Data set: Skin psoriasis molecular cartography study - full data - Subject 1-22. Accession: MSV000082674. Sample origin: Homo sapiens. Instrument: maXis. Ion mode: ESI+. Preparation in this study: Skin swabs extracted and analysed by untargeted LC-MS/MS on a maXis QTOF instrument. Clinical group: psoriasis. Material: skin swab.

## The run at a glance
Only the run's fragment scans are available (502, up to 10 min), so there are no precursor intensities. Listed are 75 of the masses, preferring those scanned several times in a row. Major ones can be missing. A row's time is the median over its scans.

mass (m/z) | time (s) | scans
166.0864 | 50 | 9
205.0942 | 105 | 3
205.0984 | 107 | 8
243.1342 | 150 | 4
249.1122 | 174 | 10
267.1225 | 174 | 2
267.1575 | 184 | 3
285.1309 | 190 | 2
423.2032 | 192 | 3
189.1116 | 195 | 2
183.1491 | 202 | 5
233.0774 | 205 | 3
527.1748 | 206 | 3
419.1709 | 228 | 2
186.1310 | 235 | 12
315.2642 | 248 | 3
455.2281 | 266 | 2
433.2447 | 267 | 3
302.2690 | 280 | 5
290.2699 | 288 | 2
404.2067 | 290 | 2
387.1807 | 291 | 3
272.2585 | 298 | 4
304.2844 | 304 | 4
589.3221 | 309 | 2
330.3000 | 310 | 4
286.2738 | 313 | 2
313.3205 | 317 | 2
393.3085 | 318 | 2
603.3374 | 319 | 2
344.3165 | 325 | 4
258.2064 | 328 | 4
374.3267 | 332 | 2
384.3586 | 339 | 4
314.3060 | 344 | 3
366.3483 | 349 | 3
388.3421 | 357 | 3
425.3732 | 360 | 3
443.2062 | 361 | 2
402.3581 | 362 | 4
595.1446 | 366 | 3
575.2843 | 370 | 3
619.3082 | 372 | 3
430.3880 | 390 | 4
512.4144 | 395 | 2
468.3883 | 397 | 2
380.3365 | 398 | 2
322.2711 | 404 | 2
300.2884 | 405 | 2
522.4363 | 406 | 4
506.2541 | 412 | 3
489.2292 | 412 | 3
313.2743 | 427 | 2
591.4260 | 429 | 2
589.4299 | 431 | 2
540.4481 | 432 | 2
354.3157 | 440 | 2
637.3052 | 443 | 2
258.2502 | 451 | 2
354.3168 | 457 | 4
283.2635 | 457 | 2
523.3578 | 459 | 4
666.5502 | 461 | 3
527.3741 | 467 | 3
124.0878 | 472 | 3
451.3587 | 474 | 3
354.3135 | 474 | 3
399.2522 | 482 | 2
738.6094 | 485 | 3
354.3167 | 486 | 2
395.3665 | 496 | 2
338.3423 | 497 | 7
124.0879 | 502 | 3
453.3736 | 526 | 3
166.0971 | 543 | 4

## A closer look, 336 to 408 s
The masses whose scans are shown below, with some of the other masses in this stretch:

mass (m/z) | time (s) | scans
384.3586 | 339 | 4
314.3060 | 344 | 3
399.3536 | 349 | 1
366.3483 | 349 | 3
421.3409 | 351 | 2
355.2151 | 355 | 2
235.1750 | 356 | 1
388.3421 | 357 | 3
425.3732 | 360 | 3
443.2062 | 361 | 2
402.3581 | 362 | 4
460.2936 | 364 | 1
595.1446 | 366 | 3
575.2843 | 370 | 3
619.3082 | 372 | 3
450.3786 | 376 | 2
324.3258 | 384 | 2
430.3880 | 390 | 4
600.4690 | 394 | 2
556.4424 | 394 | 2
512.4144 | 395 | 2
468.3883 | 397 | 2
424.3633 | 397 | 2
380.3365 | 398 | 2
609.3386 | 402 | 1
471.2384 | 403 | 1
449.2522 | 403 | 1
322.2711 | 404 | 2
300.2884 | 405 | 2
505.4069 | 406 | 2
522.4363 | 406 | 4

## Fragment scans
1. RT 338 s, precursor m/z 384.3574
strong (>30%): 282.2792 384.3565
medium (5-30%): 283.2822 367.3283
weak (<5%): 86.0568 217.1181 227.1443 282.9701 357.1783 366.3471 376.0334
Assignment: Tentative composition C22H46N3O2+. This scan alone may not settle the call.
Fragment ions:
  384.3565 C22H46N3O2+ precursor
  366.3471 C22H44N3O+
  282.2792 C18H36NO+
Candidates for C22H45N3O2 [M+H]+, with the chance of each:
  2-(4-aminobutanoylamino)-2-ethylhexadecanamide, CCCCCCCCCCCCCCC(CC)(NC(=O)CCCN)C(N)=O 0.13
  something else 0.87

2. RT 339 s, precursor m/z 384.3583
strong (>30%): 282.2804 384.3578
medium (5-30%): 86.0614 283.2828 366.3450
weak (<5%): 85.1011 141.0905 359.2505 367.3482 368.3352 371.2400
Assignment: Tentative composition C22H46N3O2+. This scan alone may not settle the call.
Fragment ions:
  384.3578 C22H46N3O2+ precursor
  366.3450 C22H44N3O+
  282.2804 C18H36NO+
  85.1011 C6H13+
Candidates for C22H45N3O2 [M+H]+, with the chance of each:
  2-(4-aminobutanoylamino)-2-ethylhexadecanamide, CCCCCCCCCCCCCCC(CC)(NC(=O)CCCN)C(N)=O 0.13
  something else 0.87

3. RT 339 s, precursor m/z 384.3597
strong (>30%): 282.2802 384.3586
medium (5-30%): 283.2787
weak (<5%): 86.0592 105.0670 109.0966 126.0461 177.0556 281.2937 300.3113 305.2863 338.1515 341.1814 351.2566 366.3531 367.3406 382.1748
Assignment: Tentative composition C22H46N3O2+. This scan alone may not settle the call.
Fragment ions:
  384.3586 C22H46N3O2+ precursor
  282.2802 C18H36NO+
  86.0592 C4H8NO+
Candidates for C22H45N3O2 [M+H]+, with the chance of each:
  2-(4-aminobutanoylamino)-2-ethylhexadecanamide, CCCCCCCCCCCCCCC(CC)(NC(=O)CCCN)C(N)=O 0.13
  something else 0.87

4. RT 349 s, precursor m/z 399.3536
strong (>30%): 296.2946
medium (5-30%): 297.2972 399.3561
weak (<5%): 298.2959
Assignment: Likely pendecamaine, CCCCCCCCCCCCCCCC(=O)NCCC[N+](C)(C)CC(=O)[O-] or a close isomer (C23H46N2O3, [M+H]+).
Fragment ions:
  399.3561 C23H47N2O3+ precursor
  296.2946 C19H38NO+

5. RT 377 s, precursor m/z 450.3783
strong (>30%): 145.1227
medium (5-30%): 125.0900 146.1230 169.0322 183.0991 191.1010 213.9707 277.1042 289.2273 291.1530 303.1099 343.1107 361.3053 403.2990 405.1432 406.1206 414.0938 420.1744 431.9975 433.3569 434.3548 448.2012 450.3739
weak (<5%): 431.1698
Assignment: Tentative composition C24H52NO6+.
Fragment ions:
  450.3739 C24H52NO6+ precursor
  145.1227 C8H17O2+

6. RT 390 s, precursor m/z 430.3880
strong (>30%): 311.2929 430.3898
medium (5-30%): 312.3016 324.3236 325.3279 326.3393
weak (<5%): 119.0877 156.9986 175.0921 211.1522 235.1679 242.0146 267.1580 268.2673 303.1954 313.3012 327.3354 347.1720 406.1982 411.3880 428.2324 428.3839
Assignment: Tentatively bis(2-hydroxyethyl)-methyl-(2-octadecanoyloxyethyl)azanium, CCCCCCCCCCCCCCCCCC(=O)OCC[N+](C)(CCO)CCO or a related isomer (C25H52NO4, [M]+).
Fragment ions:
  430.3898 C25H52NO4+ precursor
  326.3393 C21H44NO+
  324.3236 C21H42NO+
  311.2929 C20H39O2+
  235.1679 C15H23O2+

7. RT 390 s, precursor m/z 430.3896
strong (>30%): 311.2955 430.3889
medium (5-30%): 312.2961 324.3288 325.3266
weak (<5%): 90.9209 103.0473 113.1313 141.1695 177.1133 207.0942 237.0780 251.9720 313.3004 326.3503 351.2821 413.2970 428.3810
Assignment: Tentative composition C25H52NO4+. This scan alone may not settle the call.
Fragment ions:
  430.3889 C25H52NO4+ precursor
  311.2955 C20H39O2+

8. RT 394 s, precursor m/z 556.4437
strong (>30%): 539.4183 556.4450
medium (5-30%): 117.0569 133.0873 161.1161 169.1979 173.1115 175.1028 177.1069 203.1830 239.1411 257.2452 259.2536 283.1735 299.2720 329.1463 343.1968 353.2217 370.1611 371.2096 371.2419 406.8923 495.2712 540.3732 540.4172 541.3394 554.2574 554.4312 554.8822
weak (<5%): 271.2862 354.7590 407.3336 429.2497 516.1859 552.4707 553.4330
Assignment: Tentative composition C28H62NO9+.

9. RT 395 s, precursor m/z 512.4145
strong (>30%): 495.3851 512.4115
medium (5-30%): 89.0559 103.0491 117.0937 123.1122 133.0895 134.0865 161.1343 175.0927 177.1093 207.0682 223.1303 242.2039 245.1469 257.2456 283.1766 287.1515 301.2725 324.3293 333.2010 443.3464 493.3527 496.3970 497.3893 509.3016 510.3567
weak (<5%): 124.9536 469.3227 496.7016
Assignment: Tentatively Dodecylheptaglycol, CCCCCCCCCCCCOCCOCCOCCOCCOCCOCCOCCO or a related isomer (C26H54O8, [M+NH4]+). Likely class: Organooxygen compounds. This scan alone may not settle the call.
Fragment ions:
  512.4115 C26H58NO8+ precursor
  495.3851 C26H55O8+
  283.1766 C12H27O7+
  257.2456 C16H33O2+

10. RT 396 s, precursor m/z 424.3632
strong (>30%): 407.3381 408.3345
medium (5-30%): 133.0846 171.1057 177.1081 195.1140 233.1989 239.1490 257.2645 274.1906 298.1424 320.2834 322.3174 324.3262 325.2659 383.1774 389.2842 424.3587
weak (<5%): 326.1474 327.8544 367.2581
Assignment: Tentative composition C22H50NO6+.
Fragment ions:
  424.3587 C22H50NO6+ precursor
  408.3345 C21H46NO6+
  407.3381 C22H47O6+
  324.3262 C21H42NO+
  239.1490 C10H23O6+

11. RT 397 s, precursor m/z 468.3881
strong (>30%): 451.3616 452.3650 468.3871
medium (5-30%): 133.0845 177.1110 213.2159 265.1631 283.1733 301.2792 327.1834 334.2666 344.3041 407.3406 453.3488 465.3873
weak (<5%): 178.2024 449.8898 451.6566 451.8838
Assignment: Ion C24H54NO7+, likely [M+NH4]+ of C24H50O7; structure open. This scan alone may not settle the call.
Fragment ions:
  468.3871 C24H54NO7+ precursor
  451.3616 C24H51O7+
  283.1733 C12H27O7+
Candidates for C24H50O7 [M+NH4]+, with the chance of each:
  Hexaethylene glycol monododecyl ether, CCCCCCCCCCCCOCCOCCOCCOCCOCCOCCO 0.24
  something else 0.76

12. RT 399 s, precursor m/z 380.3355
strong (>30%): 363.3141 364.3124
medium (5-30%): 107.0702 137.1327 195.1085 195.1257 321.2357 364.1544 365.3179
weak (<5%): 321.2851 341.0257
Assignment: Tentative composition C20H46NO5+. This scan alone may not settle the call.

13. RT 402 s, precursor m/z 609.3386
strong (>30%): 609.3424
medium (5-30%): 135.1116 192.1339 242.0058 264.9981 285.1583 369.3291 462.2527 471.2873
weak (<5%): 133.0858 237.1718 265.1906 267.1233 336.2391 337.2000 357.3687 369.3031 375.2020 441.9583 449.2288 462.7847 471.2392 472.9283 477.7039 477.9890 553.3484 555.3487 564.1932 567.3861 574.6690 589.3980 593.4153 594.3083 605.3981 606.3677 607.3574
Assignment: Tentative composition C34H50NaO8+. Another ion of the same compound would help confirm this.

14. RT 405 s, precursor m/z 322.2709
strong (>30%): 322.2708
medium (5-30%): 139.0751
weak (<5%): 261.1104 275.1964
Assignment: Composition C18H37NNaO2+; not identified further. Another ion of the same compound would help confirm this.

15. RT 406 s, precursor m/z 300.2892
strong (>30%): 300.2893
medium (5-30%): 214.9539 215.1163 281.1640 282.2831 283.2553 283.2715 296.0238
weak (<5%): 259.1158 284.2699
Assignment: Composition C18H38NO2+; not identified further.

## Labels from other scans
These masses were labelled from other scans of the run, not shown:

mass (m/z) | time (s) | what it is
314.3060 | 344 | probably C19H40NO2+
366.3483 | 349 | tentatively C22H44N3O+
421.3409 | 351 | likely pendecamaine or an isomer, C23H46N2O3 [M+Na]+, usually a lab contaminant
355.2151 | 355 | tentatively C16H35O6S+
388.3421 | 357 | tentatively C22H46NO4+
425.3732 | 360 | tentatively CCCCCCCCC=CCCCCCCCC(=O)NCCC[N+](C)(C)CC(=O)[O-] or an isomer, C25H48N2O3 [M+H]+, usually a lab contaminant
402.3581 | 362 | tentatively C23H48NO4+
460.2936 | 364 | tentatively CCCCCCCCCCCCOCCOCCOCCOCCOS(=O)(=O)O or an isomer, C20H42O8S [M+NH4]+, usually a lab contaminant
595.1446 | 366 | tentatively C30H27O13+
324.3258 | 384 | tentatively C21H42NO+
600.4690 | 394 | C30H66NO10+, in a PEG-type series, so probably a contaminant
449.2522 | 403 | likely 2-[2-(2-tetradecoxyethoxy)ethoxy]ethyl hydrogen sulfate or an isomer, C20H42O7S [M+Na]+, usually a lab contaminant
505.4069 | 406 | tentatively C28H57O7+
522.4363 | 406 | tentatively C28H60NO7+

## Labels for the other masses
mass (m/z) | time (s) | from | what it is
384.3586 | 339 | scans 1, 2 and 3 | tentatively C22H46N3O2+
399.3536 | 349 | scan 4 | likely pendecamaine or an isomer, C23H46N2O3 [M+H]+, usually a lab contaminant
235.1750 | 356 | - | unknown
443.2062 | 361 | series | likely an ethoxylated polymer, one of a series with steps of C2H4O
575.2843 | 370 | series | likely an ethoxylated polymer, one of a series with steps of C2H4O
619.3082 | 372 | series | likely an ethoxylated polymer, one of a series with steps of C2H4O
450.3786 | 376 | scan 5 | tentatively C24H52NO6+
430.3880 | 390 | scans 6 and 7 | tentatively bis(2-hydroxyethyl)-methyl-(2-octadecanoyloxyethyl)azanium or an isomer, C25H52NO4 [M]+, usually a lab contaminant
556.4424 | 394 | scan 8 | tentatively C28H62NO9+, in a PEG-type series, so probably a contaminant
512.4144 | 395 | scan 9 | tentatively Dodecylheptaglycol or an isomer, C26H54O8 [M+NH4]+, usually a lab contaminant
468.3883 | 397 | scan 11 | probably C24H50O7 [M+NH4]+, in a PEG-type series, so probably a contaminant
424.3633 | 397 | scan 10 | tentatively C22H50NO6+, in a PEG-type series, so probably a contaminant
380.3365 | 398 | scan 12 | tentatively C20H46NO5+, in a PEG-type series, so probably a contaminant
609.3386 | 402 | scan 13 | tentatively C34H50NaO8+
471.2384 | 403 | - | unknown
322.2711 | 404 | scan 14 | probably C18H37NNaO2+
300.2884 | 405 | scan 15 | probably C18H38NO2+